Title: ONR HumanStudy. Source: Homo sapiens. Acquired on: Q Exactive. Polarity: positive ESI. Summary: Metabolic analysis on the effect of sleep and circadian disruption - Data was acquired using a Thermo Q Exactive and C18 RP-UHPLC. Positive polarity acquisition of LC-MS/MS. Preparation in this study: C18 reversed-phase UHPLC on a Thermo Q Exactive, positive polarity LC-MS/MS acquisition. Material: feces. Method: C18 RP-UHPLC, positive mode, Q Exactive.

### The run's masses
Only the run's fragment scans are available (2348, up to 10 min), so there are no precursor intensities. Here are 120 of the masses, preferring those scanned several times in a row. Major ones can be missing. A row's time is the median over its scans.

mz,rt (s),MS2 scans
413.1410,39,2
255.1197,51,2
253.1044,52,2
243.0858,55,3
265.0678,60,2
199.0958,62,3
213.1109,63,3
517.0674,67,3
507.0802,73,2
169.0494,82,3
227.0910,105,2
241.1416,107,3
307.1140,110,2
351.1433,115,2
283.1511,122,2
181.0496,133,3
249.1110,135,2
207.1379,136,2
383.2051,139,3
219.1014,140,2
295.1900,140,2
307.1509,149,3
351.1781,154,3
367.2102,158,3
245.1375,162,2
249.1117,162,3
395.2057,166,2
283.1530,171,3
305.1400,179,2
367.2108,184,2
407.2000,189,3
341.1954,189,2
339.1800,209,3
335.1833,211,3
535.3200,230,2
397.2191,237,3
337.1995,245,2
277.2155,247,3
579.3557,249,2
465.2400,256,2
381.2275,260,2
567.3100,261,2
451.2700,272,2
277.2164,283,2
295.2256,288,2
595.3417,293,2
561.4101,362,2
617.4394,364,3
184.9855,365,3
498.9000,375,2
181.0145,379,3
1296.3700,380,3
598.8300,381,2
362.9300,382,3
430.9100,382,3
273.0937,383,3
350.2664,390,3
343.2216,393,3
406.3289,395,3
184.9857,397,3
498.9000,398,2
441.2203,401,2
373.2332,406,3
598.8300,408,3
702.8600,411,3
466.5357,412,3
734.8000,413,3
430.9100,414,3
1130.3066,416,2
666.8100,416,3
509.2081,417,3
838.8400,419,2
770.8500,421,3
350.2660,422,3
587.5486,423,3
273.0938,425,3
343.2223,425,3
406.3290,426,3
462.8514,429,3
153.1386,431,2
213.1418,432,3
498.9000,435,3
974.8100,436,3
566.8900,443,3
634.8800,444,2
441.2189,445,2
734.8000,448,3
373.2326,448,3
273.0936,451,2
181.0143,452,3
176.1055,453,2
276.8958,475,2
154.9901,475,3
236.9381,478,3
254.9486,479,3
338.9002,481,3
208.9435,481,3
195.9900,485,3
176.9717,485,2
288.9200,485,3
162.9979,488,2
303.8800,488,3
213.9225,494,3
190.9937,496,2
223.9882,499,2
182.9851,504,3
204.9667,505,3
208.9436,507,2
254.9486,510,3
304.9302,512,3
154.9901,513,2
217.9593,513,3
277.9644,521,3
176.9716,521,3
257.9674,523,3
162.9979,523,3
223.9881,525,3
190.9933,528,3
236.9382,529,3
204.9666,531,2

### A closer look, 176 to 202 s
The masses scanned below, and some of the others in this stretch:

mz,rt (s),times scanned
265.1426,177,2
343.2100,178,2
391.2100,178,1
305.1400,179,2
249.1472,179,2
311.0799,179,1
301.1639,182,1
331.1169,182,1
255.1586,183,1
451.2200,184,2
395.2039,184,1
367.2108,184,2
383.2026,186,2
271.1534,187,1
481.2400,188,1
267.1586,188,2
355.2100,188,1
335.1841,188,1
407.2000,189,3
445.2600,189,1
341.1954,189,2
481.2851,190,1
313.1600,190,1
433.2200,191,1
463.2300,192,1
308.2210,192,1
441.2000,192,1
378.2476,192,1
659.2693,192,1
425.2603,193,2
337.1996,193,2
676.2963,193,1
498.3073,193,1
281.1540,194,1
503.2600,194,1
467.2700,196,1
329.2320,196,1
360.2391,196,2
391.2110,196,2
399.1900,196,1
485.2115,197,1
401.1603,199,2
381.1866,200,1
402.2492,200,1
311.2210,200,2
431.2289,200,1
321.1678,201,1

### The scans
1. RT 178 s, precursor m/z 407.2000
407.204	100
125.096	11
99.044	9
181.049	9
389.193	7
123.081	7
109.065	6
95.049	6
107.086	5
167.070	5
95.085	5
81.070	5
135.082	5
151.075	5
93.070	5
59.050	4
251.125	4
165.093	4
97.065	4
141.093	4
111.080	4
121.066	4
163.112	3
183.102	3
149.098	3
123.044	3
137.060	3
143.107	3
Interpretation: Likely formula C20H32O7 ([M+Na]+, ion C20H32NaO7+).
Fragment ions: 59.050: C3H7O+; 81.070: C6H9+; 93.070: C7H9+; 95.049: C6H7O+; 95.085: C7H11+; 97.065: C6H9O+; 99.044: C5H7O2+; 107.086: C8H11+; 109.065: C7H9O+; 111.080: C7H11O+; 121.066: C8H9O+; 123.044: C7H7O2+; 137.060: C8H9O2+; 143.107: C8H15O2+; 151.075: C9H11O2+; 163.112: C11H15O+; 167.070: C9H11O3+; 181.049: C9H9O4+; 183.102: C10H15O3+; 389.193: C20H30NaO6+ (loss of H2O); 407.204: C20H32NaO7+ (precursor)

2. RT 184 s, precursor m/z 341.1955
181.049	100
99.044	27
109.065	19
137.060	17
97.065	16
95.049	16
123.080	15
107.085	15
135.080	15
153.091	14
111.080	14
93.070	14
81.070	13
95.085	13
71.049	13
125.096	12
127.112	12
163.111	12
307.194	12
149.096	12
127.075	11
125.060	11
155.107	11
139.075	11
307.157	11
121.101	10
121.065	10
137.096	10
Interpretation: Ion formula probably C18H29O6+. Another ion of the same compound would help confirm this.
Fragment ions: 71.049: C4H7O+; 81.070: C6H9+; 93.070: C7H9+; 95.049: C6H7O+; 95.085: C7H11+; 97.065: C6H9O+; 99.044: C5H7O2+; 107.085: C8H11+; 109.065: C7H9O+; 111.080: C7H11O+; 121.065: C8H9O+; 125.060: C7H9O2+; 127.075: C7H11O2+; 127.112: C8H15O+; 137.060: C8H9O2+; 137.096: C9H13O+; 139.075: C8H11O2+; 149.096: C10H13O+; 153.091: C9H13O2+; 155.107: C9H15O2+; 163.111: C11H15O+; 181.049: C9H9O4+

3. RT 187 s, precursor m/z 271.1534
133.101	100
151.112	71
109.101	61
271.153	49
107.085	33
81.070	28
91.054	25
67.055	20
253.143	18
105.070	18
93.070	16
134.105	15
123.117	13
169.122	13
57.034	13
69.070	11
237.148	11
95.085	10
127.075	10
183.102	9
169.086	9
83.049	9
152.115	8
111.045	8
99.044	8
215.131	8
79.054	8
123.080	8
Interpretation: Composition C14H23O5+; not identified further.
Fragment ions: 57.034: C3H5O+; 67.055: C5H7+; 69.070: C5H9+; 79.054: C6H7+; 81.070: C6H9+; 83.049: C5H7O+; 91.054: C7H7+; 93.070: C7H9+; 95.085: C7H11+; 99.044: C5H7O2+; 105.070: C8H9+; 107.085: C8H11+; 109.101: C8H13+; 111.045: C6H7O2+; 123.117: C9H15+; 127.075: C7H11O2+; 133.101: C10H13+; 151.112: C10H15O+; 169.086: C9H13O3+; 169.122: C10H17O2+; 183.102: C10H15O3+ (loss of C4H8O2); 253.143: C14H21O4+ (loss of H2O); 271.153: C14H23O5+ (precursor)

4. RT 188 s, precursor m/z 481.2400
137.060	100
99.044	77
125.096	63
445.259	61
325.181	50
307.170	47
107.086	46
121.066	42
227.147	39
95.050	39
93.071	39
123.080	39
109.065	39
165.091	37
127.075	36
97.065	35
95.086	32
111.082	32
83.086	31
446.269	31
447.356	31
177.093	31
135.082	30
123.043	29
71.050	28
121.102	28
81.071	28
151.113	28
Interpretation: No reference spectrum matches. No formula scored well. Fragments with one fitting formula: 107.086 C8H11+, 95.086 C7H11+, 93.071 C7H9+, 83.086 C6H11+, 81.071 C6H9+.

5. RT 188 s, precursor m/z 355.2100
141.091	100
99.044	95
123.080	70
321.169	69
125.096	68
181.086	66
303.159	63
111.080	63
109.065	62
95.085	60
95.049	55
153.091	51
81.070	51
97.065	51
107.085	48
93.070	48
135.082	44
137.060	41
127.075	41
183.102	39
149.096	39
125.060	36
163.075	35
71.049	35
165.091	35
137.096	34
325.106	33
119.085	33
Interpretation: Ion formula probably C19H31O6+. The call may need more than this one scan.
Fragment ions: 71.049: C4H7O+; 81.070: C6H9+; 93.070: C7H9+; 95.049: C6H7O+; 95.085: C7H11+; 97.065: C6H9O+; 99.044: C5H7O2+; 107.085: C8H11+; 109.065: C7H9O+; 111.080: C7H11O+; 119.085: C9H11+; 125.060: C7H9O2+; 127.075: C7H11O2+; 137.060: C8H9O2+; 137.096: C9H13O+; 141.091: C8H13O2+; 149.096: C10H13O+; 153.091: C9H13O2+; 163.075: C10H11O2+; 165.091: C10H13O2+; 181.086: C10H13O3+; 183.102: C10H15O3+; 303.159: C18H23O4+; 321.169: C18H25O5+

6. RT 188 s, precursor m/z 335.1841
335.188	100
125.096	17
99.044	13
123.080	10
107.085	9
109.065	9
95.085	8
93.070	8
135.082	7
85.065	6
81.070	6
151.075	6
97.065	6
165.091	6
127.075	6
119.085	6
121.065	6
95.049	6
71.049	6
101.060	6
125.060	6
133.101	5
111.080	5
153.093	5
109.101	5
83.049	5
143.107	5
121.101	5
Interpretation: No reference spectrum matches. Formula candidates: C19H27O5+, score 0.40.

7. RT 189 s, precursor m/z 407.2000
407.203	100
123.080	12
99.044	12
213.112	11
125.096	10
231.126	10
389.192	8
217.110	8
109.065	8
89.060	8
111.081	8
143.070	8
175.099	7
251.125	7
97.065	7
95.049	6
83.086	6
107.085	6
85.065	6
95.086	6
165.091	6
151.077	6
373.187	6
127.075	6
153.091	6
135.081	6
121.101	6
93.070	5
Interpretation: Likely formula C20H32O7 ([M+Na]+, ion C20H32NaO7+). A better scan would help confirm this.
Fragment ions: 83.086: C6H11+; 85.065: C5H9O+; 89.060: C4H9O2+; 93.070: C7H9+; 95.049: C6H7O+; 95.086: C7H11+; 97.065: C6H9O+; 99.044: C5H7O2+; 107.085: C8H11+; 109.065: C7H9O+; 111.081: C7H11O+; 127.075: C7H11O2+; 143.070: C7H11O3+; 153.091: C9H13O2+; 165.091: C10H13O2+; 251.125: C12H20NaO4+; 389.192: C20H30NaO6+ (loss of H2O); 407.203: C20H32NaO7+ (precursor)

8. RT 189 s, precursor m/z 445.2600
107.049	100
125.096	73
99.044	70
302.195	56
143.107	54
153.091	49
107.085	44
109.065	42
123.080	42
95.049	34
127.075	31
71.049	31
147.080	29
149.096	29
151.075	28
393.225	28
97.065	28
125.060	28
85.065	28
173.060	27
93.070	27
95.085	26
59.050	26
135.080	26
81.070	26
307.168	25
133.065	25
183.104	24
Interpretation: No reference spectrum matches. Formula candidates: C26H37O6+, score 0.28. Fragments with one fitting formula: 59.050 C3H7O+.

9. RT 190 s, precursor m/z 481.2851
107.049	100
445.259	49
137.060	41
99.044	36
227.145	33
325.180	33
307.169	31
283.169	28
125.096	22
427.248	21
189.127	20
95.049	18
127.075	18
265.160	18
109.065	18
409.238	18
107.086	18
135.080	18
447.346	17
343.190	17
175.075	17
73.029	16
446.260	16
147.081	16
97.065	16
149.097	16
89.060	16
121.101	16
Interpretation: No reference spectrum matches. No formula scored well. Fragments with one fitting formula: 89.060 C4H9O2+, 73.029 C3H5O2+.

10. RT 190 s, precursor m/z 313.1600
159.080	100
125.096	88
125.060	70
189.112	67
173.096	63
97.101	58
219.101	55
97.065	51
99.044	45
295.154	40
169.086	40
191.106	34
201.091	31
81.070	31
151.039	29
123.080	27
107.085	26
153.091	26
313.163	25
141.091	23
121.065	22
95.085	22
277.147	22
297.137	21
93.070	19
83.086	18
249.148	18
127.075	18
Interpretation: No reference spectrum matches. No formula scored well. Fragments with one fitting formula: 97.101 C7H13+, 83.086 C6H11+.

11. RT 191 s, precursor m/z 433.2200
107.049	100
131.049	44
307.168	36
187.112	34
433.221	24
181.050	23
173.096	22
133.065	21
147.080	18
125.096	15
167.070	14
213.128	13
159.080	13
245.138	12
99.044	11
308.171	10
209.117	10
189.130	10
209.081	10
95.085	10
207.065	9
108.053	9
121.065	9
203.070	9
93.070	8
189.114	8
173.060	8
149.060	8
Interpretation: Likely formula C24H32O7 ([M+H]+, ion C24H33O7+).
Fragment ions: 93.070: C7H9+; 95.085: C7H11+; 99.044: C5H7O2+; 107.049: C7H7O+; 121.065: C8H9O+; 131.049: C9H7O+; 133.065: C9H9O+; 147.080: C10H11O+; 149.060: C9H9O2+; 159.080: C11H11O+; 167.070: C9H11O3+; 173.060: C11H9O2+; 173.096: C12H13O+; 181.050: C9H9O4+; 187.112: C13H15O+; 203.070: C12H11O3+; 207.065: C11H11O4+; 209.081: C11H13O4+; 209.117: C12H17O3+; 213.128: C15H17O+; 245.138: C12H21O5+; 307.168: C21H23O2+; 433.221: C24H33O7+ (precursor)

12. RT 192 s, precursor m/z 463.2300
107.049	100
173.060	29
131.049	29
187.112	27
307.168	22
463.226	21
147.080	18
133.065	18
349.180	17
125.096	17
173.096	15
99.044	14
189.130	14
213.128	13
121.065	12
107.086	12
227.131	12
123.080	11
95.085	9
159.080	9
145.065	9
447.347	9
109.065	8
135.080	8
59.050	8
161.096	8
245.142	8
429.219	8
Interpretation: Tentative: 2-[1,7-bis(4-hydroxyphenyl)heptan-3-yloxy]-6-(hydroxymethyl)oxane-3,4,5-triol (C25H34O8, [M+H]+), OCC1OC(OC(CCCCc2ccc(O)cc2)CCc2ccc(O)cc2)C(O)C(O)C1O, or a close isomer.
Fragment ions: 107.049: C7H7O+; 121.065: C8H9O+; 131.049: C9H7O+; 133.065: C9H9O+; 145.065: C10H9O+; 147.080: C10H11O+; 159.080: C11H11O+; 161.096: C11H13O+; 173.060: C11H9O2+; 173.096: C12H13O+; 187.112: C13H15O+; 213.128: C15H17O+; 349.180: C23H25O3+

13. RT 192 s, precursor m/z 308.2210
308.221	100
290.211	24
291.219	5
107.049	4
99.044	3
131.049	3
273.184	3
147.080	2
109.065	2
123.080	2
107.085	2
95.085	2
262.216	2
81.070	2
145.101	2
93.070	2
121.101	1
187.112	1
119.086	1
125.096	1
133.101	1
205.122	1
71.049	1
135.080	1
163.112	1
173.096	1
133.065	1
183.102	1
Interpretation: Composition C18H30NO3+; not identified further.
Fragment ions: 71.049: C4H7O+; 81.070: C6H9+; 93.070: C7H9+; 95.085: C7H11+; 99.044: C5H7O2+; 107.049: C7H7O+; 107.085: C8H11+; 109.065: C7H9O+; 119.086: C9H11+; 131.049: C9H7O+; 133.065: C9H9O+; 133.101: C10H13+; 145.101: C11H13+; 147.080: C10H11O+; 163.112: C11H15O+; 183.102: C10H15O3+; 205.122: C13H17O2+; 262.216: C17H28NO+ (loss of CH2O2); 273.184: C18H25O2+ (loss of H2O + NH3); 290.211: C18H28NO2+ (loss of H2O); 308.221: C18H30NO3+ (precursor)

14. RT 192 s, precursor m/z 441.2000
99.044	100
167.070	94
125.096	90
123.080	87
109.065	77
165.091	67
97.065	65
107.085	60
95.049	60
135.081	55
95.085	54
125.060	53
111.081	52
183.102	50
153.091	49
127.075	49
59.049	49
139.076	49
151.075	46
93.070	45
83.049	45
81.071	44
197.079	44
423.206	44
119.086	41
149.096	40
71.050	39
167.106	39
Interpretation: [M+H]+ of C24H28N2O6; a weak lead is Diferuloyl putrescine, COc1cc(C=CC(=O)NCCCCNC(=O)C=Cc2ccc(O)c(OC)c2)ccc1O or something close to it. A better scan would help confirm this.
Ranked candidates for C24H28N2O6 [M+H]+: Diferuloyl putrescine, COc1cc(C=CC(=O)NCCCCNC(=O)C=Cc2ccc(O)c(OC)c2)ccc1O, p=31%; COc1ccc(C=CC(=O)NCCCCNC(=O)C=Cc2ccc(OC)c(O)c2)cc1O, p=6%; something else, p=63%
Fragment ions: 59.049: C3H7O+; 71.050: C4H7O+; 81.071: C6H9+; 83.049: C5H7O+; 93.070: C7H9+; 95.049: C6H7O+; 95.085: C7H11+; 97.065: C6H9O+; 99.044: C5H7O2+; 107.085: C8H11+; 109.065: C7H9O+; 111.081: C7H11O+; 119.086: C9H11+; 125.060: C7H9O2+; 127.075: C7H11O2+; 139.076: C8H11O2+; 149.096: C10H13O+; 151.075: C9H11O2+; 153.091: C9H13O2+; 165.091: C10H13O2+; 167.070: C9H11O3+; 167.106: C10H15O2+; 183.102: C10H15O3+; 197.079: C10H13O4+

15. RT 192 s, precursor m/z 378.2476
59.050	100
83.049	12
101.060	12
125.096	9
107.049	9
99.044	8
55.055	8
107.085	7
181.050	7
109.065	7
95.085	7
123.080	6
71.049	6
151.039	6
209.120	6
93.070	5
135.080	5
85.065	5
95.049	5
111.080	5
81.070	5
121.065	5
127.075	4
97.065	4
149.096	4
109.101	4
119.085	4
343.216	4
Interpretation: Likely formula C18H32O7 ([M+NH4]+, ion C18H36NO7+).
Fragment ions: 55.055: C4H7+; 59.050: C3H7O+; 71.049: C4H7O+; 81.070: C6H9+; 83.049: C5H7O+; 85.065: C5H9O+; 93.070: C7H9+; 95.049: C6H7O+; 95.085: C7H11+; 97.065: C6H9O+; 99.044: C5H7O2+; 101.060: C5H9O2+; 107.049: C7H7O+; 107.085: C8H11+; 109.065: C7H9O+; 109.101: C8H13+; 111.080: C7H11O+; 119.085: C9H11+; 121.065: C8H9O+; 127.075: C7H11O2+; 149.096: C10H13O+; 151.039: C8H7O3+; 181.050: C9H9O4+

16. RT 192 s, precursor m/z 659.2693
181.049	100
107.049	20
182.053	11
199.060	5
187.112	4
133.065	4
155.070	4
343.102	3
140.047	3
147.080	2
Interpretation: Composition C34H43O13+; not identified further.
Fragment ions: 107.049: C7H7O+; 133.065: C9H9O+; 155.070: C8H11O3+; 181.049: C9H9O4+; 187.112: C13H15O+; 199.060: C9H11O5+

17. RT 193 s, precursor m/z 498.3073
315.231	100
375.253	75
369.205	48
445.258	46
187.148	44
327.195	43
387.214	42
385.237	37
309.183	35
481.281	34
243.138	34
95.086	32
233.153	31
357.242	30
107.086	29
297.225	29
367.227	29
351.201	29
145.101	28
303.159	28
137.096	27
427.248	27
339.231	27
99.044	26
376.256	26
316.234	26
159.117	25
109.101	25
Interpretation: Likely formula C26H40O8 ([M+NH4]+, ion C26H44NO8+).
Fragment ions: 95.086: C7H11+; 99.044: C5H7O2+; 107.086: C8H11+; 109.101: C8H13+; 137.096: C9H13O+; 145.101: C11H13+; 159.117: C12H15+; 187.148: C14H19+; 233.153: C15H21O2+; 243.138: C16H19O2+; 315.231: C21H31O2+; 339.231: C23H31O2+; 351.201: C16H31O8+; 357.242: C23H33O3+; 367.227: C24H31O3+; 369.205: C23H29O4+; 375.253: C23H35O4+; 385.237: C24H33O4+; 387.214: C23H31O5+; 427.248: C26H35O5+; 445.258: C26H37O6+ (loss of 2 H2O + NH3); 481.281: C26H41O8+ (loss of NH3)

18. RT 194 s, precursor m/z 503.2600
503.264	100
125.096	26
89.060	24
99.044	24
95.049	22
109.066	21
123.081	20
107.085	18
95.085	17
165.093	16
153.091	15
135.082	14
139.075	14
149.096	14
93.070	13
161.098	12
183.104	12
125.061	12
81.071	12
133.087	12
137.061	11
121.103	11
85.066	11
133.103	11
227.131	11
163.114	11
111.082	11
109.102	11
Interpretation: Elutes with scan 17, and together they fit one molecule, C26H40O8, as [M+NH4]+ there and [M+Na]+ here. So this ion is probably C26H40NaO8+.
Fragment ions: 81.071: C6H9+; 85.066: C5H9O+; 89.060: C4H9O2+; 93.070: C7H9+; 95.049: C6H7O+; 95.085: C7H11+; 99.044: C5H7O2+; 107.085: C8H11+; 109.066: C7H9O+; 109.102: C8H13+; 111.082: C7H11O+; 125.061: C7H9O2+; 133.087: C6H13O3+; 133.103: C10H13+; 137.061: C8H9O2+; 139.075: C8H11O2+; 149.096: C10H13O+; 153.091: C9H13O2+; 503.264: C26H40NaO8+ (precursor)

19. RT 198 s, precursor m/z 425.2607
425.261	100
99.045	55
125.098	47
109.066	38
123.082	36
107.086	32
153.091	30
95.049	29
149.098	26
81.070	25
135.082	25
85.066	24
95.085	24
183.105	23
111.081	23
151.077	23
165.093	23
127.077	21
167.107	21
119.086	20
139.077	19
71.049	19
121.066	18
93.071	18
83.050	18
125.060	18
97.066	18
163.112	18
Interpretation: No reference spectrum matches. No formula scored well. Fragments with one fitting formula: 109.066 C7H9O+, 93.071 C7H9+.

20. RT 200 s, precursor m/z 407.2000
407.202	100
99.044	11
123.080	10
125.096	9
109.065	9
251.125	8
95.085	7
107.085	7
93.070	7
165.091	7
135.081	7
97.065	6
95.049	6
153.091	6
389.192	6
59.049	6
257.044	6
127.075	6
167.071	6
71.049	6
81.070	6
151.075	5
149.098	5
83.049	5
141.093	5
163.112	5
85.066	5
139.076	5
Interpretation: Likely formula C20H32O7 ([M+Na]+, ion C20H32NaO7+). A better scan would help confirm this.
Fragment ions: 59.049: C3H7O+; 71.049: C4H7O+; 81.070: C6H9+; 83.049: C5H7O+; 85.066: C5H9O+; 93.070: C7H9+; 95.049: C6H7O+; 95.085: C7H11+; 97.065: C6H9O+; 99.044: C5H7O2+; 107.085: C8H11+; 109.065: C7H9O+; 127.075: C7H11O2+; 139.076: C8H11O2+; 151.075: C9H11O2+; 153.091: C9H13O2+; 163.112: C11H15O+; 165.091: C10H13O2+; 167.071: C9H11O3+; 389.192: C20H30NaO6+ (loss of H2O); 407.202: C20H32NaO7+ (precursor)

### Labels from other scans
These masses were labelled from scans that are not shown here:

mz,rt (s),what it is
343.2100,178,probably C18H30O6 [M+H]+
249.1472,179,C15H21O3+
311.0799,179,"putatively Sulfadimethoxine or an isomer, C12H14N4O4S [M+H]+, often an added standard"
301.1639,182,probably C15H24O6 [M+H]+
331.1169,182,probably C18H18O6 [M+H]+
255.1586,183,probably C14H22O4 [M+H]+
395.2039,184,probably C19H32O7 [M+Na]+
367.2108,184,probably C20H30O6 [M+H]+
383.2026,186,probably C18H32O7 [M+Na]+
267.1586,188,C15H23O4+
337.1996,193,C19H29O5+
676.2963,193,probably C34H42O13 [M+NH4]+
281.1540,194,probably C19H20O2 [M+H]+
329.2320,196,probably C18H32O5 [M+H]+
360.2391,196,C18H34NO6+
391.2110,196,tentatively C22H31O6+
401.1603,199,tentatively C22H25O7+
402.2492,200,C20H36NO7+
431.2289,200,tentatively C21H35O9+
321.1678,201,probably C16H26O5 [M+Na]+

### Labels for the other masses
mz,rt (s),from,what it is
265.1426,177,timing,probably [M+H-2H2O]+ of the molecule that gives 301.1639 (C15H24O6)
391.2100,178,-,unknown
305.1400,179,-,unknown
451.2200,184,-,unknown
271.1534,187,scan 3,C14H23O5+
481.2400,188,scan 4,unknown
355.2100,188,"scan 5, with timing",probably [M+H-H2O]+ of the molecule that gives 395.2039 (C19H32O7)
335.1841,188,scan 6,unknown
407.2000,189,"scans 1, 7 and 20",probably C20H32O7 [M+Na]+
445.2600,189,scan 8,unknown
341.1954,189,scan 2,tentatively C18H29O6+
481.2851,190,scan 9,unknown
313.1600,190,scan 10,unknown
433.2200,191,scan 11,probably C24H32O7 [M+H]+
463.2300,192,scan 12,"tentatively 2-[1,7-bis(4-hydroxyphenyl)heptan-3-yloxy]-6-(hydroxymethyl)oxane-3,4,5-triol or an isomer, C25H34O8 [M+H]+"
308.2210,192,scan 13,C18H30NO3+
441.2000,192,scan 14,"tentatively Diferuloyl putrescine or an isomer, C24H28N2O6 [M+H]+"
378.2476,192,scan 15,probably C18H32O7 [M+NH4]+
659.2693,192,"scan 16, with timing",probably [M+H]+ of the molecule that gives 676.2963 (C34H42O13)
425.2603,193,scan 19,unknown
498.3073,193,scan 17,probably C26H40O8 [M+NH4]+
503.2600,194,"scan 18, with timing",probably [M+Na]+ of the molecule that gives 498.3073 (C26H40O8)
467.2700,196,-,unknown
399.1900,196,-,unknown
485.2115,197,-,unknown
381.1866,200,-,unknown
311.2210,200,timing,probably [M+H-H2O]+ of the molecule that gives 329.2320 (C18H32O5)

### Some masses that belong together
- At 182 s, 2 masses probably come from one molecule, C15H24O6: 301.1639 [M+H]+ and 265.1426 [M+H-2H2O]+.
- At 184 s, 2 masses probably come from one molecule, C19H32O7: 395.2039 [M+Na]+ and 355.2100 [M+H-H2O]+.
- At 193 s, 2 masses probably come from one molecule, C34H42O13: 676.2963 [M+NH4]+ and 659.2693 [M+H]+.
- At 193 s, 2 masses probably come from one molecule, C26H40O8: 498.3073 [M+NH4]+ and 503.2600 [M+Na]+.
- At 196 s, 2 masses probably come from one molecule, C18H32O5: 329.2320 [M+H]+ and 311.2210 [M+H-H2O]+.